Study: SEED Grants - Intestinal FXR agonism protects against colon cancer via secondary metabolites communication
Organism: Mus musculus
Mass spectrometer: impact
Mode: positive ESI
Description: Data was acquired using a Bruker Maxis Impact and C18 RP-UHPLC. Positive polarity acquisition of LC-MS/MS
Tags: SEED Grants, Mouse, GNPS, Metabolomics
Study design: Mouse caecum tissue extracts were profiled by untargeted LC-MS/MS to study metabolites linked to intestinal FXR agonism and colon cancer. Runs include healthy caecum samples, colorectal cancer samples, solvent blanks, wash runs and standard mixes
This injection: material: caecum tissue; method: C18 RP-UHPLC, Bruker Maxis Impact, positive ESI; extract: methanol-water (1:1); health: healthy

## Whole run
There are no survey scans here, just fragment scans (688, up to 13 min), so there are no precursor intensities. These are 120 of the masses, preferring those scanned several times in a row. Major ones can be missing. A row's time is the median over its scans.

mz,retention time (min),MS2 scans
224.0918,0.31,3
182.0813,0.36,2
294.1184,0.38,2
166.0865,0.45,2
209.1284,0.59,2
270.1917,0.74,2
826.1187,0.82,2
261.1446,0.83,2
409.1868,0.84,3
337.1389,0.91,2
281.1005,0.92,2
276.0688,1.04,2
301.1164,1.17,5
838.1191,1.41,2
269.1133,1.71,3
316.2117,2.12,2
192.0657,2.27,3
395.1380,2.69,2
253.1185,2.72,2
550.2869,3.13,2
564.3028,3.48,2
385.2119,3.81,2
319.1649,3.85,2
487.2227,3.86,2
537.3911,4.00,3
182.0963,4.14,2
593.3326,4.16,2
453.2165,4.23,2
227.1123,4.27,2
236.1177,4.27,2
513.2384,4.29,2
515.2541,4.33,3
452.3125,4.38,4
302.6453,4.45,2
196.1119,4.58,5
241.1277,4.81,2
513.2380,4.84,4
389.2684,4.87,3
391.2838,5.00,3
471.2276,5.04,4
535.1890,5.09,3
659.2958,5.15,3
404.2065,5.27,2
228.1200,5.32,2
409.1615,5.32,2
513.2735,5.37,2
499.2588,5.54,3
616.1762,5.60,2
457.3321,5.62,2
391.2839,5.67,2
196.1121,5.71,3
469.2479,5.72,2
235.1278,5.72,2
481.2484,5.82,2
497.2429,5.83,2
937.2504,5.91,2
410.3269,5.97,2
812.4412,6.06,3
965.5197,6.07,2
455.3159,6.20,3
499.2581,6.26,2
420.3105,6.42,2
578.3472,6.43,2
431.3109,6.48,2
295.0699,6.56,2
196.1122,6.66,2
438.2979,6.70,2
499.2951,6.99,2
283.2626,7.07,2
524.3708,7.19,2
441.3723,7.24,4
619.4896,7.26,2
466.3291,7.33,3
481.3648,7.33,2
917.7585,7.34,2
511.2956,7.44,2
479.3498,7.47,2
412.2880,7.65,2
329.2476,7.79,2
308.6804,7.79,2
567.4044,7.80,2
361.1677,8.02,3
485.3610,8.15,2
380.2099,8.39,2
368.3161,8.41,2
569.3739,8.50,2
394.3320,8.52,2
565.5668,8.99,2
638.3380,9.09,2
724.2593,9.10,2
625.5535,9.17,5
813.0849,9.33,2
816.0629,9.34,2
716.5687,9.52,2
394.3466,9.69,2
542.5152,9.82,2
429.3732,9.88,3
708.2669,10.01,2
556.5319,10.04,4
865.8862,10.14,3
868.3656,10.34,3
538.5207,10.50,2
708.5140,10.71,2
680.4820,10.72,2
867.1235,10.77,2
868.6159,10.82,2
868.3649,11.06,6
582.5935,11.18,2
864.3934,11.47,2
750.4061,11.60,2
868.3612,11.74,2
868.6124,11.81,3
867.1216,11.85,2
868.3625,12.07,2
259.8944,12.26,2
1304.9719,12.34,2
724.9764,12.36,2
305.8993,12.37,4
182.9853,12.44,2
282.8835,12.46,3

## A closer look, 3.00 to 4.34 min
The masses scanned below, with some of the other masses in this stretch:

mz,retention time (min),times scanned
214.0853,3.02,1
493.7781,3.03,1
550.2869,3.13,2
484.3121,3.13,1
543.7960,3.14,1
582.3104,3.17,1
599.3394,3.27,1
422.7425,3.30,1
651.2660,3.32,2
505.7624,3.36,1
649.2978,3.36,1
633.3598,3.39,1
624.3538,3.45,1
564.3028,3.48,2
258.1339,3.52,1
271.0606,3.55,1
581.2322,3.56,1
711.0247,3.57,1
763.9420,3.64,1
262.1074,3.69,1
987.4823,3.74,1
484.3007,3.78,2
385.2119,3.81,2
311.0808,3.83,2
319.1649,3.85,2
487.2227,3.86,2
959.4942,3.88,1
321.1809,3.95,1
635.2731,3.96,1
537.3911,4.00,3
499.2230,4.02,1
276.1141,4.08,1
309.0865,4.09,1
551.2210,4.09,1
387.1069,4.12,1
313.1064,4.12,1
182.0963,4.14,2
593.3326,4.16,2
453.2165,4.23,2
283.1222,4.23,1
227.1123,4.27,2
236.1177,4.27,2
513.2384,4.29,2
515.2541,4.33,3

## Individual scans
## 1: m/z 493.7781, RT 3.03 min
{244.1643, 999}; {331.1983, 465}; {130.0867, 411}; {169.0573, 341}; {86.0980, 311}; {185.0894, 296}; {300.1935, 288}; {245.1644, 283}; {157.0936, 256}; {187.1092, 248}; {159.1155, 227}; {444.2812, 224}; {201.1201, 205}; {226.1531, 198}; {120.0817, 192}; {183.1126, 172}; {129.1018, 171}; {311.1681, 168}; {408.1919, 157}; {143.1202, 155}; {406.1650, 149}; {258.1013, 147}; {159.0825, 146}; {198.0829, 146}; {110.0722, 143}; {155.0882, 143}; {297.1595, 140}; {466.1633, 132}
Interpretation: Fragments with one fitting formula: 130.0867 C6H12NO2+, 120.0817 C8H10N+. Often a marker: 120.0817 (phenylalanine immonium); isomers are possible.

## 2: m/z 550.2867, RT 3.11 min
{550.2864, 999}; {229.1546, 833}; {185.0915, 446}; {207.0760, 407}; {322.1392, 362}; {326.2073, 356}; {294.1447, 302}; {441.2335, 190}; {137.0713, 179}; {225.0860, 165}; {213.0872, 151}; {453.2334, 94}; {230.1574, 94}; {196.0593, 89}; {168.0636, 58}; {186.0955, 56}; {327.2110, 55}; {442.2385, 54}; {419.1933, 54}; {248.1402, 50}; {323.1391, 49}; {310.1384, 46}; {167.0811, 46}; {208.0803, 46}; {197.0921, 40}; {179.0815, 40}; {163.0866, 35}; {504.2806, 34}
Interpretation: Likely formula C26H39N5O8 ([M+H]+, ion C26H40N5O8+). Confidence 0.93.
Peak assignments:
- 550.2864 = C26H40N5O8+ precursor
- 504.2806 = C25H38N5O6+ loss of CH2O2
- 453.2334 = C21H33N4O7+ loss of C5H7NO
- 441.2335 = C20H33N4O7+
- 419.1933 = C20H27N4O6+
- 326.2073 = C16H28N3O4+
- 322.1392 = C15H20N3O5+
- 310.1384 = C14H20N3O5+
- 294.1447 = C14H20N3O4+
- 248.1402 = C13H18N3O2+
- 229.1546 = C11H21N2O3+
- 213.0872 = C9H13N2O4+
- 207.0760 = C10H11N2O3+
- 197.0921 = C9H13N2O3+
- 196.0593 = C7H8N4O3+•
- 185.0915 = C8H13N2O3+
- 179.0815 = C9H11N2O2+
- 167.0811 = C8H11N2O2+
- 163.0866 = C9H11N2O+
- 137.0713 = C7H9N2O+

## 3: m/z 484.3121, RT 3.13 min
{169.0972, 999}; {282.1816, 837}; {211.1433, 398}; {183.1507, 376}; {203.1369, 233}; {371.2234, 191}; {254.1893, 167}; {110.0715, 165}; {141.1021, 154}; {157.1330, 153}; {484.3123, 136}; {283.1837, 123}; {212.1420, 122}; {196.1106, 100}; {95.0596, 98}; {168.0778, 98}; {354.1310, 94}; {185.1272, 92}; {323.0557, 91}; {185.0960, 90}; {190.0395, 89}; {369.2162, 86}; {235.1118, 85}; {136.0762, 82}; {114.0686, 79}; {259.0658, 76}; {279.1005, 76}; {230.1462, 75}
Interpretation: Best ion formula, uncertain: C23H42N5O6+. Confidence 0.55.
Possible structures for C23H41N5O6 [M+H]+ (probability):
- 12% CCC(C)C(NC(=O)C(C)NC(=O)C1CCCN1)C(=O)NC(C(=O)NC(C)C(=O)O)C(C)CC (in silico)
- 88% none of these
Peak assignments:
- 484.3123 = C23H42N5O6+ precursor
- 282.1816 = C14H24N3O3+
- 254.1893 = C18H24N+
- 235.1118 = C17H15O+
- 211.1433 = C11H19N2O2+
- 185.0960 = C13H13O+
- 169.0972 = C8H13N2O2+
- 157.1330 = C8H17N2O+
- 141.1021 = C7H13N2O+
- 136.0762 = C8H10NO+
- 110.0715 = C5H8N3+
- 95.0596 = C5H7N2+

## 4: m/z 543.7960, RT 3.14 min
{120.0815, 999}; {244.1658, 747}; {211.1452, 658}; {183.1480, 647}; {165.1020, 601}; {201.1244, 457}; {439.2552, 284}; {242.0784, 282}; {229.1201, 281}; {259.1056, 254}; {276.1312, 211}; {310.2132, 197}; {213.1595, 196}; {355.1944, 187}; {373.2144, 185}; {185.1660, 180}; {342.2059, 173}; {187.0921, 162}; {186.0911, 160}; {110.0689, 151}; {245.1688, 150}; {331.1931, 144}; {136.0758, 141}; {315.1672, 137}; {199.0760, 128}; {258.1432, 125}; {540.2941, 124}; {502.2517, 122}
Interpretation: Fragments with one fitting formula: 136.0758 C8H10NO+, 120.0815 C8H10N+. Often a marker: 120.0815 (phenylalanine immonium); isomers are possible.

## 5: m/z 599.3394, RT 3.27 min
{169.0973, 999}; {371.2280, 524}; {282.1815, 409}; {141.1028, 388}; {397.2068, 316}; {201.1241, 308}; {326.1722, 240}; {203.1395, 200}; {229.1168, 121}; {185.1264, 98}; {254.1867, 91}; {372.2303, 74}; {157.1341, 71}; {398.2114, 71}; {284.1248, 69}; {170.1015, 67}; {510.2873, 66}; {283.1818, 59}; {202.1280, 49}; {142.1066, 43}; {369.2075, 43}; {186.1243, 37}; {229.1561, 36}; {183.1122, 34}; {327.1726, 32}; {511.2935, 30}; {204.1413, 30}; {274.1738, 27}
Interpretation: Likely formula C27H46N6O9 ([M+H]+, ion C27H47N6O9+). Confidence 0.99.
Peak assignments:
- 397.2068 = C18H29N4O6+
- 369.2075 = C12H29N6O7+
- 326.1722 = C15H24N3O5+
- 284.1248 = C12H18N3O5+
- 283.1818 = C18H23N2O+
- 282.1815 = C14H24N3O3+
- 254.1867 = C13H24N3O2+
- 229.1168 = C8H15N5O3+•
- 203.1395 = C9H19N2O3+
- 201.1241 = C9H17N2O3+
- 169.0973 = C8H13N2O2+
- 157.1341 = C8H17N2O+
- 141.1028 = C7H13N2O+

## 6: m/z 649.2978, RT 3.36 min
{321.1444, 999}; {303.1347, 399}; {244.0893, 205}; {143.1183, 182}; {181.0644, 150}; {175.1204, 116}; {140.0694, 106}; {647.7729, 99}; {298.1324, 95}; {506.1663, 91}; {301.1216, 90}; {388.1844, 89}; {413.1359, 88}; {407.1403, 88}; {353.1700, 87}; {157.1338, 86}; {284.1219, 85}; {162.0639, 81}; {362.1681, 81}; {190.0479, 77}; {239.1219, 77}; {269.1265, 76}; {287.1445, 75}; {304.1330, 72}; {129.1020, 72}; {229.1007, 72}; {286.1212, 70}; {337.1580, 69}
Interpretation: Fragments with one fitting formula: 157.1338 C8H17N2O+, 143.1183 C7H15N2O+.

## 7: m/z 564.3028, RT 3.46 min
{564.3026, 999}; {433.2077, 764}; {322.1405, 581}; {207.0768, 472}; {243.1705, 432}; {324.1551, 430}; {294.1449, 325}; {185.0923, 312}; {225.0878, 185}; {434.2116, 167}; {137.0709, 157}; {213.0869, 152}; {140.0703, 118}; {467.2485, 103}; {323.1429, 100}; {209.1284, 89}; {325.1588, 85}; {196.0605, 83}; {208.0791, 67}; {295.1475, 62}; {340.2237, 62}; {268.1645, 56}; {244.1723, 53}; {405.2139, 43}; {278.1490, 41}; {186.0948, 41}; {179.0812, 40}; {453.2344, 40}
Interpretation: Likely formula C27H41N5O8 ([M+H]+, ion C27H42N5O8+). Confidence 0.87.
Possible structures for C27H41N5O8 [M+H]+ (probability):
- 47% CCC(C)C1NC(=O)C2CCCCN2C(=O)C2CCCN2C(=O)CC(C(=O)O)NC(=O)C2CC(CCN2)OC1=O
- 53% none of these
Peak assignments:
- 564.3026 = C27H42N5O8+ precursor
- 467.2485 = C22H35N4O7+ loss of C5H7NO
- 453.2344 = C21H33N4O7+
- 433.2077 = C21H29N4O6+
- 405.2139 = C20H29N4O5+
- 340.2237 = C17H30N3O4+
- 324.1551 = C15H22N3O5+
- 322.1405 = C15H20N3O5+
- 294.1449 = C14H20N3O4+
- 278.1490 = C14H20N3O3+
- 268.1645 = C13H22N3O3+
- 243.1705 = C12H23N2O3+
- 225.0878 = C10H13N2O4+
- 213.0869 = C9H13N2O4+
- 209.1284 = C11H17N2O2+
- 207.0768 = C10H11N2O3+
- 196.0605 = C9H10NO4+
- 185.0923 = C8H13N2O3+
- 179.0812 = C9H11N2O2+
- 140.0703 = C7H10NO2+
- 137.0709 = C7H9N2O+

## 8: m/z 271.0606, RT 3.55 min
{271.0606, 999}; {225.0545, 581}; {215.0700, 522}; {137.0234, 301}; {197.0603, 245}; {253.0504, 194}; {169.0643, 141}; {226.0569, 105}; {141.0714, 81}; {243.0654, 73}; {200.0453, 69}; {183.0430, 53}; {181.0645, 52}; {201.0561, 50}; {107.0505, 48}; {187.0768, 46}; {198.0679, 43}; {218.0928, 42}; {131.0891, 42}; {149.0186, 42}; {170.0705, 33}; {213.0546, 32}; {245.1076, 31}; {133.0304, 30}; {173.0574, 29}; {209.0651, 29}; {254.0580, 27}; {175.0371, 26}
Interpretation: Ion formula C15H11O5+; adduct and structure open. Confidence 1.00.
Peak assignments:
- 271.0606 = C15H11O5+ precursor
- 253.0504 = C15H9O4+ loss of H2O
- 243.0654 = C14H11O4+ loss of CO
- 225.0545 = C14H9O3+ loss of CH2O2
- 215.0700 = C13H11O3+ loss of C2O2
- 213.0546 = C13H9O3+ loss of C2H2O2
- 197.0603 = C13H9O2+ loss of C2H2O3
- 181.0645 = C13H9O+ loss of C2H2O4
- 169.0643 = C12H9O+
- 137.0234 = C7H5O3+

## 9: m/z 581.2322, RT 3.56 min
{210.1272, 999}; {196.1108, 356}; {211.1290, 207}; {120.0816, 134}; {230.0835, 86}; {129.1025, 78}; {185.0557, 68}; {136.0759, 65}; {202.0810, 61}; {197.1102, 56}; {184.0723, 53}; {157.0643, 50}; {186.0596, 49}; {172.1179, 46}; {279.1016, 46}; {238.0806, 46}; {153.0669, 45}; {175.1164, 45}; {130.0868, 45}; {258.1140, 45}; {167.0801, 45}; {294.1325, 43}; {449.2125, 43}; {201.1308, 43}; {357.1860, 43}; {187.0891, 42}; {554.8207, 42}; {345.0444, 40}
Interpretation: Fragments with one fitting formula: 136.0759 C8H10NO+, 129.1025 C6H13N2O+, 120.0816 C8H10N+.

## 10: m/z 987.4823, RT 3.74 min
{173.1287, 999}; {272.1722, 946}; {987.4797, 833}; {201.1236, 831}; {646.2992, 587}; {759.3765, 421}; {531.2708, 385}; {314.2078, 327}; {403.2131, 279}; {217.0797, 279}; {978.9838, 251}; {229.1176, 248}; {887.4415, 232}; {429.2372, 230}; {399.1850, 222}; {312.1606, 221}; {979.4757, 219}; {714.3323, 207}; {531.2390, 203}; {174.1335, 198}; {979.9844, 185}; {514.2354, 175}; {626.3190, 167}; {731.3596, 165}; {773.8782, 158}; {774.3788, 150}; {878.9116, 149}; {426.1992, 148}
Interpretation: Fragments with one fitting formula: 173.1287 C8H17N2O2+.

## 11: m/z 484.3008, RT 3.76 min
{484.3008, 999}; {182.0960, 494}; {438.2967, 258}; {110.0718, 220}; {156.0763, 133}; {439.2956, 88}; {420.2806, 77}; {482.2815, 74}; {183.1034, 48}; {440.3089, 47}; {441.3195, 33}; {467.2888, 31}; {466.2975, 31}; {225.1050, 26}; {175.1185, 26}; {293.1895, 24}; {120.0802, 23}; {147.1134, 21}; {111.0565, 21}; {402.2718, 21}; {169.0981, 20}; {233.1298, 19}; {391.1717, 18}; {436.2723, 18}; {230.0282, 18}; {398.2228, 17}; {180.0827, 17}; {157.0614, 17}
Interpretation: Mass differences fit CH2O2 to 438.2967. Fragments with one fitting formula: 156.0763 C6H10N3O2+.

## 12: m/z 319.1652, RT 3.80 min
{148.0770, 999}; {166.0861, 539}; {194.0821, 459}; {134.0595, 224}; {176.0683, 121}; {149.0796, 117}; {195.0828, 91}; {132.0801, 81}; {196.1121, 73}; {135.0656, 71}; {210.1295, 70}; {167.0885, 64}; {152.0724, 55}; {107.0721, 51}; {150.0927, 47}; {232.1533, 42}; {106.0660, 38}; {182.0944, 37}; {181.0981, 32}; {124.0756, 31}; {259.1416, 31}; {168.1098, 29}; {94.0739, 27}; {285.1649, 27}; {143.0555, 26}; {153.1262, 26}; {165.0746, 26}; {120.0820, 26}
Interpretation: Likely formula C17H22N2O4 ([M+H]+, ion C17H23N2O4+).

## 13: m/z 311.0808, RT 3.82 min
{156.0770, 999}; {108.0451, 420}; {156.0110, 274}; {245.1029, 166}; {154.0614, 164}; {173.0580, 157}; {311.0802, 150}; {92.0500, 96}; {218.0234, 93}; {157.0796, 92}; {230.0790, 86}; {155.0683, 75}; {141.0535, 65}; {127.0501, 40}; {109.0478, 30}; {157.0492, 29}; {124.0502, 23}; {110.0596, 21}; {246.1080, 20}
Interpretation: Likely Sulfadimethoxine, COc1cc(NS(=O)(=O)c2ccc(N)cc2)nc(OC)n1 (C12H14N4O4S, [M+H]+). Confidence 0.78.
Possible structures for C12H14N4O4S [M+H]+ (probability):
- 78% Sulfadimethoxine, COc1cc(NS(=O)(=O)c2ccc(N)cc2)nc(OC)n1
- 9% sulphamoprine, COc1cc(OC)nc(NS(=O)(=O)c2ccc(N)cc2)n1
- 5% Sulfadoxine, COc1ncnc(NS(=O)(=O)c2ccc(N)cc2)c1OC
- 8% none of these
Peak assignments:
- 311.0802 = C12H15N4O4S+ precursor
- 245.1029 = C12H13N4O2+ loss of H2O2S
- 218.0234 = C6H8N3O4S+ (*S(=O)(=O)Nc1cc(OC)nc(OC)n1)
- 173.0580 = C9H7N3O+•
- 156.0770 = C6H10N3O2+ (*Nc1cc(OC)nc(OC)n1)
- 156.0110 = C6H6NO2S+ (*S(=O)(=O)c1ccc(N)cc1)
- 154.0614 = C6H8N3O2+ (*Nc1cc(OC)nc(OC)n1)
- 108.0451 = C6H6NO+
- 92.0500 = C6H6N+ (*c1ccc(N)cc1)

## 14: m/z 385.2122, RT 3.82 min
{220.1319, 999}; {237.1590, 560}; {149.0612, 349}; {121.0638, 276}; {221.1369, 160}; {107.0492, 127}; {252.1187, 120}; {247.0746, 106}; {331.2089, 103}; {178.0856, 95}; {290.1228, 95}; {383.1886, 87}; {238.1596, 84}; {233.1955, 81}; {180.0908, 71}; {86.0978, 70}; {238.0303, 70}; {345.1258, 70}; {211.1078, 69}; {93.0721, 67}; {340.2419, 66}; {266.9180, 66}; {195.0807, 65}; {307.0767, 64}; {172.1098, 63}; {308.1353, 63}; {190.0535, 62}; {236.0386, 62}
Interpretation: Best ion formula, uncertain: C22H29N2O4+.

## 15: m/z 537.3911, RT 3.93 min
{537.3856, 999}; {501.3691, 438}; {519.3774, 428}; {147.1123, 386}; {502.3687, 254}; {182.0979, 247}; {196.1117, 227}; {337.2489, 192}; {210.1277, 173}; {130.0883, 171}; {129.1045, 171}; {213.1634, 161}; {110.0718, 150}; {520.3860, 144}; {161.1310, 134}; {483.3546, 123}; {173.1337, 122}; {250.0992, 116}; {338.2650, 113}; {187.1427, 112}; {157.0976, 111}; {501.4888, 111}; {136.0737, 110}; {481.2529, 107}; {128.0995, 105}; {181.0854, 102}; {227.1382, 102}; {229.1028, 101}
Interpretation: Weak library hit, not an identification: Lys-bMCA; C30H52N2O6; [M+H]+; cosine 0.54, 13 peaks. Ranked ion formulas (unconfirmed): C30H53N2O6+ 0.45. Mass differences fit 2 H2O to 501.3691. Fragments with one fitting formula: 147.1123 C6H15N2O2+.

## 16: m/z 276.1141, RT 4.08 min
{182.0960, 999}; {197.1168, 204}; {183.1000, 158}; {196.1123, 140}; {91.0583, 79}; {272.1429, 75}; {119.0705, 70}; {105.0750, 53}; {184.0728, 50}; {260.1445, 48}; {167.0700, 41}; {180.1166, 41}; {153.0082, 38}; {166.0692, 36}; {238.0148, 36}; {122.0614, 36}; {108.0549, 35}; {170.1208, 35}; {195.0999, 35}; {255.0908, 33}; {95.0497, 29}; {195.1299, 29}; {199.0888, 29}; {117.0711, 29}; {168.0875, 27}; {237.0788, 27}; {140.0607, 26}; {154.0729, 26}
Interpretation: Ranked ion formulas (unconfirmed): C14H15FN3O2+ 0.23.

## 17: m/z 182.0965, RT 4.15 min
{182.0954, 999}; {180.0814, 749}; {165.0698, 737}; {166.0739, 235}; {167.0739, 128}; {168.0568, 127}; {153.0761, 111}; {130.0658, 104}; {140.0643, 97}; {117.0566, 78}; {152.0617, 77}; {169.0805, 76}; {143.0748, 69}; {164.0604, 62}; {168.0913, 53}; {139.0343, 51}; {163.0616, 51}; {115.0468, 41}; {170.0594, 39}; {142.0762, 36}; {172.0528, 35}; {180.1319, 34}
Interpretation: Ion formula C13H12N+; adduct and structure open. Possibly formed in the source.

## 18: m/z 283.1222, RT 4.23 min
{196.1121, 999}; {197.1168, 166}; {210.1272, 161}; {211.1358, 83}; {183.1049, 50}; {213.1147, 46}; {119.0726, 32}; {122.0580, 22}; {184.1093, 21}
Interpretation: Ranked ion formulas (unconfirmed): C20H15N2+ 0.18; C12H19N4O2S+ 0.11.

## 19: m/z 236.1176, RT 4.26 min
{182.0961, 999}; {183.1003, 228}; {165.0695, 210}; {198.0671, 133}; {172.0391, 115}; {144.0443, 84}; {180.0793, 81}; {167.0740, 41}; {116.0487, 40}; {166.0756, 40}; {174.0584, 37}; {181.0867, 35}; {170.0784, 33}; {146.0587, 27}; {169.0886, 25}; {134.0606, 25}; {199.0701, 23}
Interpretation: Ranked ion formulas (unconfirmed): C15H14N3+ 0.19.

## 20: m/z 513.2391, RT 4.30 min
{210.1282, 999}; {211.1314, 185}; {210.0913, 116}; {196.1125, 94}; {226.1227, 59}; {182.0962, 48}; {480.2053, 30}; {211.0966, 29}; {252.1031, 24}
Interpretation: Ranked ion formulas (unconfirmed): C19H37N4O12+ 0.16.

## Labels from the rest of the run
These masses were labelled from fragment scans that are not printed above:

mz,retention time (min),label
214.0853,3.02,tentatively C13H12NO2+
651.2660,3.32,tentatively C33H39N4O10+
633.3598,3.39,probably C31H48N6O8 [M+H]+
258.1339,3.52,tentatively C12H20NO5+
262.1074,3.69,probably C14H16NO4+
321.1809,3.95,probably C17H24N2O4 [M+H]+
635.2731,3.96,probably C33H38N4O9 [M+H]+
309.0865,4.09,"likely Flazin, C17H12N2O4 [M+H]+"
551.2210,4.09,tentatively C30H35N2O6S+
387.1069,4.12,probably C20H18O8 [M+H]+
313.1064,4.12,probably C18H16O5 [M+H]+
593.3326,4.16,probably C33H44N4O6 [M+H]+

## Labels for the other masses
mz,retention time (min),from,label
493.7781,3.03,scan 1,unknown
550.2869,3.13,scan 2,probably C26H39N5O8 [M+H]+
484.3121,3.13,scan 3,tentatively C23H42N5O6+
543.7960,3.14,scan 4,unknown
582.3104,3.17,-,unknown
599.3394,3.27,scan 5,probably C27H46N6O9 [M+H]+
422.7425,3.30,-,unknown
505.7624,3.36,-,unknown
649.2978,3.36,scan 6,unknown
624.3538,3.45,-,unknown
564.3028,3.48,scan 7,probably C27H41N5O8 [M+H]+
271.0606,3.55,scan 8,C15H11O5+
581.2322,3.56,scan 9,unknown
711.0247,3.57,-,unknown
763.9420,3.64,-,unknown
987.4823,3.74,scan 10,unknown
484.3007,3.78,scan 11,unknown
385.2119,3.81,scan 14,tentatively C22H29N2O4+
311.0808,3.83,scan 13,"likely Sulfadimethoxine, C12H14N4O4S [M+H]+, often an added standard"
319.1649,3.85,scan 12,probably C17H22N2O4 [M+H]+
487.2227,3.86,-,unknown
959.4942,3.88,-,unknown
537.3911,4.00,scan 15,unknown
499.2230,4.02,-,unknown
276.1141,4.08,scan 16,unknown
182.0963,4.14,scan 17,probably C13H12N+
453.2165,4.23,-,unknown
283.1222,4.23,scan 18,unknown
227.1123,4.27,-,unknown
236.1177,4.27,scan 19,unknown
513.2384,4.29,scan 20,unknown
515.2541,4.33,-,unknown